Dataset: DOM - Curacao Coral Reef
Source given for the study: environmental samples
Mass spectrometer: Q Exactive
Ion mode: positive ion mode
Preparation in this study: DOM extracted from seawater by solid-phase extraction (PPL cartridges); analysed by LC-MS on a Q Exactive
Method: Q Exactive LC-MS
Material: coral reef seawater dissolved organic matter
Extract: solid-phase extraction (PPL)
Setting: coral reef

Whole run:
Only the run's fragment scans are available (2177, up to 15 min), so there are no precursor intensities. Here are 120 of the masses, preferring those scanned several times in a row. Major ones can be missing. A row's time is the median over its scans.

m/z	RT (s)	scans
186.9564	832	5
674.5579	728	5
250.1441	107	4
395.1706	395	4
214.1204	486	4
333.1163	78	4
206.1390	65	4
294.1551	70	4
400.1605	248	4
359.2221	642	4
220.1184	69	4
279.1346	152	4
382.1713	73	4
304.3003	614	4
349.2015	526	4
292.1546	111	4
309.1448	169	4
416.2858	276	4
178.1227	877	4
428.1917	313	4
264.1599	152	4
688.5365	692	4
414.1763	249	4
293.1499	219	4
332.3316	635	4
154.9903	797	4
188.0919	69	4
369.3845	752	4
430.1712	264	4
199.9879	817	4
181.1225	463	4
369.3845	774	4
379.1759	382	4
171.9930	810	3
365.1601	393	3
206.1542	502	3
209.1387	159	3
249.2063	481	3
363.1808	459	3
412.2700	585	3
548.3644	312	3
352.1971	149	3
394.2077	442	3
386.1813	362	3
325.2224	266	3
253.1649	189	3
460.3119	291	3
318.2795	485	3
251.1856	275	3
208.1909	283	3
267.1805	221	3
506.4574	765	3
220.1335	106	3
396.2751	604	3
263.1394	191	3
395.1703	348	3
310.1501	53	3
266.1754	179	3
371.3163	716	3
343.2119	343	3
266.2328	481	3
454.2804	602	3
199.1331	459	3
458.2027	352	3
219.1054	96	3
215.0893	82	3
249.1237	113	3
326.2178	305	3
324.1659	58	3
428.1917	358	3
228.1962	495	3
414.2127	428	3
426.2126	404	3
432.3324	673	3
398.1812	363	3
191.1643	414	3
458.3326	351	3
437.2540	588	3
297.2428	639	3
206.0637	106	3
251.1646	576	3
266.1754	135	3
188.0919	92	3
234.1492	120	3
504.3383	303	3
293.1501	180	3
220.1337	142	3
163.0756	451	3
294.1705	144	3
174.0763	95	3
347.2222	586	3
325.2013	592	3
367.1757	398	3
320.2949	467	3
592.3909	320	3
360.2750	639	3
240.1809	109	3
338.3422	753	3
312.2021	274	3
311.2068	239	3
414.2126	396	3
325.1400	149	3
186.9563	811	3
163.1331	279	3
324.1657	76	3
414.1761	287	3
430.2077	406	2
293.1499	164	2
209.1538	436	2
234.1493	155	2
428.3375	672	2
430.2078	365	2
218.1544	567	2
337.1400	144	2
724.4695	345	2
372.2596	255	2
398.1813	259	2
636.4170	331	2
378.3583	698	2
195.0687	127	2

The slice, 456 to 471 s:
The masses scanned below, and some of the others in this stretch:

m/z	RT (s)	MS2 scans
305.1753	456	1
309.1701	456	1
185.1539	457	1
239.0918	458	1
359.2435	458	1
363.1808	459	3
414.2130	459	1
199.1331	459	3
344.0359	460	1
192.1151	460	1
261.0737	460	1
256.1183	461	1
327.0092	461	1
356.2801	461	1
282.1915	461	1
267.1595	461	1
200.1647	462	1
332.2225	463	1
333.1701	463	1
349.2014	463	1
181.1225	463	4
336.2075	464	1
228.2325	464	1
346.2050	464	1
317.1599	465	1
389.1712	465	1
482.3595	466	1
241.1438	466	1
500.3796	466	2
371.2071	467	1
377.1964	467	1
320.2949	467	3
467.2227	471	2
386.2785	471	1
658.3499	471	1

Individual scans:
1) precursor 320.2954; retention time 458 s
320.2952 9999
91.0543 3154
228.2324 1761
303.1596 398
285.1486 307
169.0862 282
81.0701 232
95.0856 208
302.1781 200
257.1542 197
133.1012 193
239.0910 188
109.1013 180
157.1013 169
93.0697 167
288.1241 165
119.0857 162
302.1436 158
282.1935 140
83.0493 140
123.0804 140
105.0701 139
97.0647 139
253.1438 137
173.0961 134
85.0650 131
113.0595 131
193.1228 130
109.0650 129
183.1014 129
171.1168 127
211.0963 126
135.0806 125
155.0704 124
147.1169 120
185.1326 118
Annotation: Ion C21H38NO+, likely [M]+ of C21H38NO; structure open. This scan alone may not settle the call. Confidence 0.85.
Possible structures for C21H38NO [M]+ (probability):
benzyl-(12-hydroxydodecyl)-dimethylazanium, C[N+](C)(CCCCCCCCCCCCO)Cc1ccccc1 (0.39)
benzyl-(2-hydroxydodecyl)-dimethylazanium, CCCCCCCCCCC(O)C[N+](C)(C)Cc1ccccc1 (0.10)
benzyl-(11-hydroxydodecyl)-dimethylazanium, CC(O)CCCCCCCCCC[N+](C)(C)Cc1ccccc1 (0.08)
none of these (0.43)
Peak formulas, by exact mass:
320.2952 C21H38NO+ (precursor)
228.2324 C14H30NO+ (loss of C7H8)
171.1168 C13H15+
157.1013 C12H13+
133.1012 C10H13+ (loss of C11H25NO)
123.0804 C8H11O+ (loss of C13H27N)
119.0857 C9H11+
109.1013 C8H13+
109.0650 C7H9O+
105.0701 C8H9+
97.0647 C6H9O+
95.0856 C7H11+
93.0697 C7H9+
91.0543 C7H7+
85.0650 C5H9O+
83.0493 C5H7O+
81.0701 C6H9+

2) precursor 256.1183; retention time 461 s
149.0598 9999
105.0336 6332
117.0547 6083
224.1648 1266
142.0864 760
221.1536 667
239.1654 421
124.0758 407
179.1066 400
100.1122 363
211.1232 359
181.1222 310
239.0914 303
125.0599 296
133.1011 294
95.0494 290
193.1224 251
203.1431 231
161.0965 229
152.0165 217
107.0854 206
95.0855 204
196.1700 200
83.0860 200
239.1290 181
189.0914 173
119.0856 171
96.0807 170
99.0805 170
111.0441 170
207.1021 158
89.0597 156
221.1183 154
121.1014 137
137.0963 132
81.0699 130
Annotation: Ion C12H18NO5+, likely [M+NH4]+ of C12H14O5; structure open. Confidence 0.95.
Peak formulas, by exact mass:
149.0598 C9H9O2+ (loss of C3H9NO3)
117.0547 C5H9O3+ (loss of C7H9NO2)
105.0336 C7H5O+ (loss of C5H13NO4)

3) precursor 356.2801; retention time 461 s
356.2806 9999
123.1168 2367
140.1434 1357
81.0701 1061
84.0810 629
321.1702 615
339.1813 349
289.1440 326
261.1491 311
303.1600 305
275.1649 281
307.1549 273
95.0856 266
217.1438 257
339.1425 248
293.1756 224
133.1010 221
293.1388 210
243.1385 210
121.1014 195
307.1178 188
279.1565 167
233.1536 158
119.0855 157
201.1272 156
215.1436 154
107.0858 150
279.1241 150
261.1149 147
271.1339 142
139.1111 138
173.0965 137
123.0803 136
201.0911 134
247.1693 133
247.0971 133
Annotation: Ion C20H38NO4+, likely [M+H]+ of C20H37NO4; structure open. Confidence 0.96. Likely class: Fatty Acyls.
Peak formulas, by exact mass:
356.2806 C20H38NO4+ (precursor)
217.1438 C11H21O4+ (loss of C9H17N)
173.0965 C12H13O+
140.1434 C9H18N+
139.1111 C9H15O+
133.1010 C10H13+
123.1168 C9H15+
123.0803 C8H11O+
121.1014 C9H13+
119.0855 C9H11+
107.0858 C8H11+
95.0856 C7H11+
84.0810 C5H10N+
81.0701 C6H9+

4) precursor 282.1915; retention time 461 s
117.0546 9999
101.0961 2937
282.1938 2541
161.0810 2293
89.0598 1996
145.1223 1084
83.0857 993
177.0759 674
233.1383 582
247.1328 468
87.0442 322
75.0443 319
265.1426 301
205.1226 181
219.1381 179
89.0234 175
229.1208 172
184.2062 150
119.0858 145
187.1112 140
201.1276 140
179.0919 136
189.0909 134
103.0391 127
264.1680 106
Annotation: Ion C12H28NO6+, likely [M+NH4]+ of C12H24O6; structure open. Confidence 0.99. Likely class: Carboxylic acids and derivatives.
Peak formulas, by exact mass:
282.1938 C12H28NO6+ (precursor)
233.1383 C11H21O5+
145.1223 C8H17O2+ (loss of C4H11NO4)
117.0546 C5H9O3+
101.0961 C6H13O+ (loss of C6H15NO5)
89.0598 C4H9O2+ (loss of C8H19NO4)
83.0857 C6H11+

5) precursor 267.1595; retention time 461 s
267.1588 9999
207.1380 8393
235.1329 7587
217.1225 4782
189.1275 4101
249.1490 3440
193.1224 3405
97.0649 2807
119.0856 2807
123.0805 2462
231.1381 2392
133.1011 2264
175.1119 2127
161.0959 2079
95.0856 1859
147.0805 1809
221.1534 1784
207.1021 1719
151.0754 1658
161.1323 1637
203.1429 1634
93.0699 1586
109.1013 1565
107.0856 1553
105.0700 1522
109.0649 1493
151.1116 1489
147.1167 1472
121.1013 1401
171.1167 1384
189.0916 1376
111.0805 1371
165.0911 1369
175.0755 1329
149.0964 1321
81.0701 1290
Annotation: Ion formula C15H23O4+; adduct and structure open. Confidence 1.00.
Peak formulas, by exact mass:
267.1588 C15H23O4+ (precursor)
249.1490 C15H21O3+ (loss of H2O)
235.1329 C14H19O3+ (loss of CH4O)
231.1381 C15H19O2+ (loss of 2 H2O)
221.1534 C14H21O2+ (loss of CH2O2)
217.1225 C14H17O2+
207.1380 C13H19O2+ (loss of C2H4O2)
207.1021 C12H15O3+ (loss of C3H8O)
203.1429 C14H19O+ (loss of CH2O2 + H2O)
193.1224 C12H17O2+ (loss of C3H6O2)
189.1275 C13H17O+ (loss of C2H6O3)
189.0916 C12H13O2+
175.1119 C12H15O+ (loss of C3H8O3)
171.1167 C13H15+
165.0911 C10H13O2+ (loss of C5H10O2)
161.1323 C12H17+ (loss of C3H6O4)
161.0959 C11H13O+ (loss of C4H10O3)
151.1116 C10H15O+ (loss of C5H8O3)
151.0754 C9H11O2+ (loss of C6H12O2)
149.0964 C10H13O+ (loss of C5H10O3)
147.1167 C11H15+ (loss of C4H8O4)
147.0805 C10H11O+ (loss of C5H12O3)
133.1011 C10H13+ (loss of C5H10O4)
123.0805 C8H11O+ (loss of C7H12O3)
121.1013 C9H13+ (loss of C6H10O4)
119.0856 C9H11+ (loss of C6H12O4)
111.0805 C7H11O+ (loss of C8H12O3)
109.1013 C8H13+ (loss of C7H10O4)
109.0649 C7H9O+ (loss of C8H14O3)
107.0856 C8H11+ (loss of C7H12O4)
105.0700 C8H9+ (loss of C7H14O4)
97.0649 C6H9O+ (loss of C9H14O3)
95.0856 C7H11+ (loss of C8H12O4)
93.0699 C7H9+ (loss of C8H14O4)
81.0701 C6H9+ (loss of C9H14O4)

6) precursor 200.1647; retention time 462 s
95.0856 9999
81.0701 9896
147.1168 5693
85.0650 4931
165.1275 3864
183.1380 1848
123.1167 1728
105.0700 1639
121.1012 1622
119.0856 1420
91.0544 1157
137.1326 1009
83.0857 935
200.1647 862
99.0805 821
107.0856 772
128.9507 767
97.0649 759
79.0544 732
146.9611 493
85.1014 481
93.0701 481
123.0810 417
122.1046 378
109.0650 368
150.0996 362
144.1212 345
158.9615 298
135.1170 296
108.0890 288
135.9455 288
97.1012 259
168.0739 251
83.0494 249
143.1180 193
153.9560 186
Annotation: Ion formula C11H22NO2+; adduct and structure open. Confidence 0.96.
Peak formulas, by exact mass:
200.1647 C11H22NO2+ (precursor)
183.1380 C11H19O2+ (loss of NH3)
165.1275 C11H17O+ (loss of H2O + NH3)
147.1168 C11H15+ (loss of 2 H2O + NH3)
137.1326 C10H17+ (loss of CH5NO2)
123.1167 C9H15+ (loss of C2H7NO2)
123.0810 C8H11O+
121.1012 C9H13+
119.0856 C9H11+
107.0856 C8H11+
105.0700 C8H9+
99.0805 C6H11O+ (loss of C5H11NO)
97.0649 C6H9O+ (loss of C5H13NO)
95.0856 C7H11+ (loss of C4H11NO2)
93.0701 C7H9+
91.0544 C7H7+
85.1014 C6H13+ (loss of C5H9NO2)
85.0650 C5H9O+ (loss of C6H13NO)
83.0857 C6H11+ (loss of C5H11NO2)
81.0701 C6H9+ (loss of C5H13NO2)
79.0544 C6H7+

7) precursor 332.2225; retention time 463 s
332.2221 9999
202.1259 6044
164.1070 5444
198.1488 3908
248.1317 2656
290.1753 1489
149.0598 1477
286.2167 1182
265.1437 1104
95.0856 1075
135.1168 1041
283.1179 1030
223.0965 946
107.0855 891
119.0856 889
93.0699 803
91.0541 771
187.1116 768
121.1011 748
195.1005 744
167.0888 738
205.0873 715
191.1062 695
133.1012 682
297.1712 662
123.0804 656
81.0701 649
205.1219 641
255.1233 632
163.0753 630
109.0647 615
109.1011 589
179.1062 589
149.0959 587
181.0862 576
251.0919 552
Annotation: Best ion formula, uncertain: C20H30NO3+. Confidence 0.85.
Peak formulas, by exact mass:
332.2221 C20H30NO3+ (precursor)
290.1753 C17H24NO3+ (loss of C3H6)
286.2167 C19H28NO+ (loss of CH2O2)
205.1219 C13H17O2+ (loss of C7H13NO)
198.1488 C11H20NO2+ (loss of C9H10O)
191.1062 C12H15O2+ (loss of C8H15NO)
187.1116 C13H15O+ (loss of C7H15NO2)
181.0862 C10H13O3+ (loss of C10H17N)
179.1062 C11H15O2+ (loss of C9H15NO)
164.1070 C10H14NO+ (loss of C10H16O2)
163.0753 C10H11O2+ (loss of C10H19NO)
149.0959 C10H13O+ (loss of C10H17NO2)
149.0598 C9H9O2+ (loss of C11H21NO)
135.1168 C10H15+ (loss of C10H15NO3)
133.1012 C10H13+ (loss of C10H17NO3)
123.0804 C8H11O+
121.1011 C9H13+
119.0856 C9H11+
109.1011 C8H13+
109.0647 C7H9O+
107.0855 C8H11+
95.0856 C7H11+
93.0699 C7H9+
91.0541 C7H7+
81.0701 C6H9+

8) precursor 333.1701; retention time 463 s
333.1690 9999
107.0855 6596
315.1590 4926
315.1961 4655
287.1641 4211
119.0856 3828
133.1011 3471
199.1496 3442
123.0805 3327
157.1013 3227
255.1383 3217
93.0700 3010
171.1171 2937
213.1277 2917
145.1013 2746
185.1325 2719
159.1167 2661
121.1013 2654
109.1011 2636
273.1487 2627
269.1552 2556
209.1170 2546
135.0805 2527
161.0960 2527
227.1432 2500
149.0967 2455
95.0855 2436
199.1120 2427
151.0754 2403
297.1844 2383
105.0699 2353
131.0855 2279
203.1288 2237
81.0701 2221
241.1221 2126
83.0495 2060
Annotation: Ion formula C19H25O5+; adduct and structure open. Confidence 1.00.
Peak formulas, by exact mass:
333.1690 C19H25O5+ (precursor)
315.1590 C19H23O4+ (loss of H2O)
287.1641 C18H23O3+ (loss of CH2O2)
273.1487 C17H21O3+ (loss of C2H4O2)
255.1383 C17H19O2+ (loss of C2H6O3)
241.1221 C16H17O2+ (loss of C3H8O3)
227.1432 C16H19O+ (loss of C3H6O4)
213.1277 C15H17O+ (loss of C4H8O4)
209.1170 C12H17O3+ (loss of C7H8O2)
203.1288 C10H19O4+ (loss of C9H6O)
199.1120 C14H15O+ (loss of C5H10O4)
185.1325 C14H17+ (loss of C5H8O5)
171.1171 C13H15+ (loss of C6H10O5)
161.0960 C11H13O+ (loss of C8H12O4)
159.1167 C12H15+ (loss of C7H10O5)
157.1013 C12H13+ (loss of C7H12O5)
151.0754 C9H11O2+ (loss of C10H14O3)
149.0967 C10H13O+ (loss of C9H12O4)
145.1013 C11H13+ (loss of C8H12O5)
135.0805 C9H11O+ (loss of C10H14O4)
133.1011 C10H13+
131.0855 C10H11+
123.0805 C8H11O+
121.1013 C9H13+
119.0856 C9H11+
109.1011 C8H13+
107.0855 C8H11+
105.0699 C8H9+
95.0855 C7H11+
93.0700 C7H9+
83.0495 C5H7O+
81.0701 C6H9+

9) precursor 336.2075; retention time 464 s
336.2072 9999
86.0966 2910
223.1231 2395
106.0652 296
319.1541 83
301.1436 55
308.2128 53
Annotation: Ion formula C21H26N3O+; adduct and structure open. Confidence 0.98.
Peak formulas, by exact mass:
336.2072 C21H26N3O+ (precursor)
223.1231 C15H15N2+ (loss of C6H11NO)
106.0652 C7H8N+
86.0966 C5H12N+

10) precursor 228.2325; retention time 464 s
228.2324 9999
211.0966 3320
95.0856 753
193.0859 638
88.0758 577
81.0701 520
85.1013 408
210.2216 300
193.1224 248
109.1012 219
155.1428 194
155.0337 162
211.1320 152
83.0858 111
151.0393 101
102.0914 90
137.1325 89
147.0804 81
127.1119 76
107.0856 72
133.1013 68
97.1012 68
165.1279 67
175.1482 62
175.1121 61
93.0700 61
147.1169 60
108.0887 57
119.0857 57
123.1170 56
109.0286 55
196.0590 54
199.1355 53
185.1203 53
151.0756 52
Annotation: Ion C14H30NO+, likely [M+H]+ of C14H29NO; structure open.

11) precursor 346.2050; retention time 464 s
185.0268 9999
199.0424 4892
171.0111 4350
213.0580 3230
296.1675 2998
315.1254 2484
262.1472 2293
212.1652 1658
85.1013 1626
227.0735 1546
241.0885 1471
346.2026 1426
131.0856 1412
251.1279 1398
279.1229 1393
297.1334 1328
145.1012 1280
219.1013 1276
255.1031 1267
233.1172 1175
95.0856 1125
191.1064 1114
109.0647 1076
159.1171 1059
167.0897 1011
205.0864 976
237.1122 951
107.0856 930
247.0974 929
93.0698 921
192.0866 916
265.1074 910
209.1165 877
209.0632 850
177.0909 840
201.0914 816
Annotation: Best ion formula, uncertain: C17H32NO4S+. This scan alone may not settle the call. Confidence 0.74.
Peak formulas, by exact mass:
346.2026 C17H32NO4S+ (precursor)
296.1675 C16H26NO2S+
262.1472 C12H24NO3S+ (loss of C5H8O)
212.1652 C12H22NO2+ (loss of C5H10O2S)
209.1165 C12H17O3+
185.0268 C8H9O3S+
177.0909 C11H13O2+
171.0111 C7H7O3S+
167.0897 C10H15S+ (loss of C7H17NO4)
159.1171 C12H15+
145.1012 C11H13+
131.0856 C10H11+
109.0647 C7H9O+
107.0856 C8H11+
95.0856 C7H11+
93.0698 C7H9+
85.1013 C6H13+

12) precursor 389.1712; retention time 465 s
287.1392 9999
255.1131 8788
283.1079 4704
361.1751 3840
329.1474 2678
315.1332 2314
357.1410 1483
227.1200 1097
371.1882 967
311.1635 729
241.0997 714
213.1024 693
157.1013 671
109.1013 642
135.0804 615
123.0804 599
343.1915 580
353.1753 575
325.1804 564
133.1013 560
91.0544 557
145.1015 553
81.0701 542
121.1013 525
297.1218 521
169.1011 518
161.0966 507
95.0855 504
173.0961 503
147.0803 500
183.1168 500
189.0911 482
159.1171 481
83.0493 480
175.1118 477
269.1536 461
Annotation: Ion C20H25N2O6+, likely [M+H]+ of C20H24N2O6; structure open. Confidence 0.89.
Peak formulas, by exact mass:
361.1751 C19H25N2O5+ (loss of CO)
315.1332 C17H19N2O4+ (loss of C3H6O2)
287.1392 C16H19N2O3+ (loss of C4H6O3)
283.1079 C16H15N2O3+ (loss of C4H10O3)
269.1536 C18H21O2+ (loss of C2H4N2O4)
255.1131 C15H15N2O2+ (loss of C5H10O4)
213.1024 C13H13N2O+ (loss of C7H12O5)
189.0911 C12H13O2+
183.1168 C14H15+
175.1118 C12H15O+
173.0961 C12H13O+
169.1011 C13H13+
161.0966 C11H13O+
159.1171 C12H15+
157.1013 C12H13+
147.0803 C10H11O+
145.1015 C11H13+
135.0804 C9H11O+
133.1013 C10H13+
123.0804 C8H11O+
121.1013 C9H13+
109.1013 C8H13+
95.0855 C7H11+
91.0544 C7H7+
83.0493 C5H7O+
81.0701 C6H9+

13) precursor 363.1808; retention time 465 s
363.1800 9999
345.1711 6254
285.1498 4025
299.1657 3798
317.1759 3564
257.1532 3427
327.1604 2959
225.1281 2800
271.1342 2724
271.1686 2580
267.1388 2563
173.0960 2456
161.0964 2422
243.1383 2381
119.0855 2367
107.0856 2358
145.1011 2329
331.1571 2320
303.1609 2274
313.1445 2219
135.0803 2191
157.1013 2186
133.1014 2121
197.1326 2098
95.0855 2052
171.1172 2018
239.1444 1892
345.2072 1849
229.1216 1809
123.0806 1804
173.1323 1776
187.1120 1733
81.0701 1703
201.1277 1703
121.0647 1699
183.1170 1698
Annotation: Ion C20H27O6+, likely [M+H]+ of C20H26O6; structure open. Confidence 0.72.
Peak formulas, by exact mass:
363.1800 C20H27O6+ (precursor)
313.1445 C19H21O4+
271.1686 C18H23O2+ (loss of C2H4O4)
267.1388 C18H19O2+
257.1532 C17H21O2+ (loss of C3H6O4)
243.1383 C16H19O2+ (loss of C4H8O4)
229.1216 C15H17O2+ (loss of C5H10O4)
225.1281 C16H17O+ (loss of C4H10O5)
201.1277 C14H17O+ (loss of C6H10O5)
197.1326 C15H17+ (loss of C5H10O6)
187.1120 C13H15O+ (loss of C7H12O5)
183.1170 C14H15+ (loss of C6H12O6)
173.1323 C13H17+ (loss of C7H10O6)
173.0960 C12H13O+ (loss of C8H14O5)
171.1172 C13H15+ (loss of C7H12O6)
161.0964 C11H13O+
157.1013 C12H13+
145.1011 C11H13+
135.0803 C9H11O+
133.1014 C10H13+
123.0806 C8H11O+
121.0647 C8H9O+
119.0855 C9H11+
107.0856 C8H11+
95.0855 C7H11+
81.0701 C6H9+

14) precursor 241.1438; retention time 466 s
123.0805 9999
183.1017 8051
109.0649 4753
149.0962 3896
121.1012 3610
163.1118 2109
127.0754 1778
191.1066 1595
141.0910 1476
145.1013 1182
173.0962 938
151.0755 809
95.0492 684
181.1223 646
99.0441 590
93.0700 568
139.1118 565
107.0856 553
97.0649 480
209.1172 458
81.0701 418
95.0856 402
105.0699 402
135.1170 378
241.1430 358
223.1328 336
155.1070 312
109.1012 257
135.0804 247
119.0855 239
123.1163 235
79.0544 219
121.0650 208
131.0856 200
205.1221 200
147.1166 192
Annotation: Ion formula C13H21O4+; adduct and structure open. Confidence 1.00.
Peak formulas, by exact mass:
241.1430 C13H21O4+ (precursor)
209.1172 C12H17O3+ (loss of CH4O)
191.1066 C12H15O2+
183.1017 C10H15O3+ (loss of C3H6O)
181.1223 C11H17O2+ (loss of C2H4O2)
173.0962 C12H13O+
163.1118 C11H15O+ (loss of C2H6O3)
151.0755 C9H11O2+ (loss of C4H10O2)
149.0962 C10H13O+ (loss of C3H8O3)
145.1013 C11H13+
141.0910 C8H13O2+ (loss of C5H8O2)
139.1118 C9H15O+ (loss of C4H6O3)
127.0754 C7H11O2+ (loss of C6H10O2)
123.0805 C8H11O+ (loss of C5H10O3)
121.1012 C9H13+ (loss of C4H8O4)
109.0649 C7H9O+ (loss of C6H12O3)
107.0856 C8H11+ (loss of C5H10O4)
105.0699 C8H9+ (loss of C5H12O4)
99.0441 C5H7O2+ (loss of C8H14O2)
97.0649 C6H9O+ (loss of C7H12O3)
95.0856 C7H11+ (loss of C6H10O4)
95.0492 C6H7O+ (loss of C7H14O3)
93.0700 C7H9+ (loss of C6H12O4)
81.0701 C6H9+ (loss of C7H12O4)

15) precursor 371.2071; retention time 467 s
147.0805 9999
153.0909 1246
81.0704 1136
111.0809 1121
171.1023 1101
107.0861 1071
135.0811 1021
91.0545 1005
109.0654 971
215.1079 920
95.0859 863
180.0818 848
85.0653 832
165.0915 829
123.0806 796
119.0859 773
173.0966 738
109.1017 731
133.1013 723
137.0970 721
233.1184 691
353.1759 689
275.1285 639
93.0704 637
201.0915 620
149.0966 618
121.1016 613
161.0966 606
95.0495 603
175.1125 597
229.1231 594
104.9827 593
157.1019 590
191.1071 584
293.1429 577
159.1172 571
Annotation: Ranked ion formulas (unconfirmed): C19H31O7+, score 0.70. If C19H31O7+: peaks explained: 275.1285 C16H19O4+, 201.0915 C13H13O2+, 191.1071 C12H15O2+, 175.1125 C12H15O+, 173.0966 C12H13O+, 171.1023 C9H15O3+, 165.0915 C10H13O2+, 161.0966 C11H13O+, 159.1172 C12H15+, 157.1019 C12H13+, 153.0909 C9H13O2+, 149.0966 C10H13O+, 147.0805 C10H11O+, 137.0970 C9H13O+, 135.0811 C9H11O+, 133.1013 C10H13+, 123.0806 C8H11O+, 121.1016 C9H13+, 119.0859 C9H11+, 111.0809 C7H11O+, 109.1017 C8H13+, 109.0654 C7H9O+, 107.0861 C8H11+, 104.9827 C2HO5+, 95.0859 C7H11+, 95.0495 C6H7O+, 93.0704 C7H9+, 91.0545 C7H7+, 85.0653 C5H9O+, 81.0704 C6H9+. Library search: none.

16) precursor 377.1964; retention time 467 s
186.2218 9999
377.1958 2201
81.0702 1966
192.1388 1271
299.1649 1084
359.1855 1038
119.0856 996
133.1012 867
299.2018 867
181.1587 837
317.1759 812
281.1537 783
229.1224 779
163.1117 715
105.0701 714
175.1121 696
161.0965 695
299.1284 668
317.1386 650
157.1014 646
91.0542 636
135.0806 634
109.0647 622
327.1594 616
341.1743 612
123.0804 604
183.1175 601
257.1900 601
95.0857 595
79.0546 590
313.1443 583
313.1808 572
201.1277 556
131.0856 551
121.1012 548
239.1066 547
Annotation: Ion C21H29O6+, likely [M+H]+ of C21H28O6; structure open. Some main peaks are unassigned, so the spectrum may be mixed.

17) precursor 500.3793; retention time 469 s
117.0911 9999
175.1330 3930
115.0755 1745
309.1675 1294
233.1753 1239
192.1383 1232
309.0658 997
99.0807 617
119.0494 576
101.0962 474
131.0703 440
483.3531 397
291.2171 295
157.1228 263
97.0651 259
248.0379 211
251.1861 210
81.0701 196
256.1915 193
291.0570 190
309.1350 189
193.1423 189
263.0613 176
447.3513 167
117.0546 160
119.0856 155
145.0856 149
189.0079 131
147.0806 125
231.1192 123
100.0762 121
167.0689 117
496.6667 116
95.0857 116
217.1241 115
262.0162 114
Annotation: Likely PPG (8), CC(O)COC(C)COC(C)COC(C)COC(C)COC(C)COC(C)COC(C)CO (C24H50O9, [M+NH4]+). Confidence 0.74. Likely class: Organooxygen compounds.
Possible structures for C24H50O9 [M+NH4]+ (probability):
PPG (8), CC(O)COC(C)COC(C)COC(C)COC(C)COC(C)COC(C)COC(C)CO (0.74)
OCCCOCCCOCCCOCCCOCCCOCCCOCCCOCCCO (0.05)
CC(O)COC(C)COC(C)COC(C)COCC(C)OCC(C)OCC(C)OCC(C)O (0.04)
none of these (0.17)
Peak formulas, by exact mass:
233.1753 C12H25O4+
192.1383 C12H18NO+
175.1330 C9H19O3+
131.0703 C6H11O3+
119.0494 C8H7O+
117.0911 C6H13O2+
115.0755 C6H11O2+
101.0962 C6H13O+
99.0807 C6H11O+

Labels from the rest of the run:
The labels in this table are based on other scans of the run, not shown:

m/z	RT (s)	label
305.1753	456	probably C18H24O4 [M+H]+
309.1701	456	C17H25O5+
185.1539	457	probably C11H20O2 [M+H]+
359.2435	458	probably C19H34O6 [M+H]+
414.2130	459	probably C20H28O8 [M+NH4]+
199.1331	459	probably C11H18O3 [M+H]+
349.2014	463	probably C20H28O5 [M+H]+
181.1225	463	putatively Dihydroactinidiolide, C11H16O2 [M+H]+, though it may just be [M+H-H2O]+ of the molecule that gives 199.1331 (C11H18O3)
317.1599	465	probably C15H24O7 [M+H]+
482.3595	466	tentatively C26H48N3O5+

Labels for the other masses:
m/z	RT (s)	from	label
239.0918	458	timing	probably [M+H]+ of the molecule that gives 256.1183 (C12H14O5)
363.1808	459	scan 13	probably C20H26O6 [M+H]+
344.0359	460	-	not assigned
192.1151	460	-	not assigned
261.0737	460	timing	probably [M+Na]+ of the molecule that gives 256.1183 (C12H14O5)
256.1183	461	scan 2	probably C12H14O5 [M+NH4]+
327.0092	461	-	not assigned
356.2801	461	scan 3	probably C20H37NO4 [M+H]+
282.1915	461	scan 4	probably C12H24O6 [M+NH4]+
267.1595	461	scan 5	C15H23O4+
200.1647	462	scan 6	C11H22NO2+
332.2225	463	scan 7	tentatively C20H30NO3+
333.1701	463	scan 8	C19H25O5+
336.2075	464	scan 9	C21H26N3O+
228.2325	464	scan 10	probably C14H29NO [M+H]+
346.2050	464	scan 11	tentatively C17H32NO4S+
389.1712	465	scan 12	probably C20H24N2O6 [M+H]+
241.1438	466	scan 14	C13H21O4+
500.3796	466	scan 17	likely PPG (8), C24H50O9 [M+NH4]+, usually a lab contaminant
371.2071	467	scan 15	not assigned
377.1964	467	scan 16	probably C21H28O6 [M+H]+ (the spectrum may be mixed)
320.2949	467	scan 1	probably C21H38NO [M]+
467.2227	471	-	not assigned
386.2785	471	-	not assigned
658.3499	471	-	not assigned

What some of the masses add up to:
- At 461 s, 3 masses probably come from one molecule, C12H14O5: 256.1183 [M+NH4]+, 239.0918 [M+H]+ and 261.0737 [M+Na]+.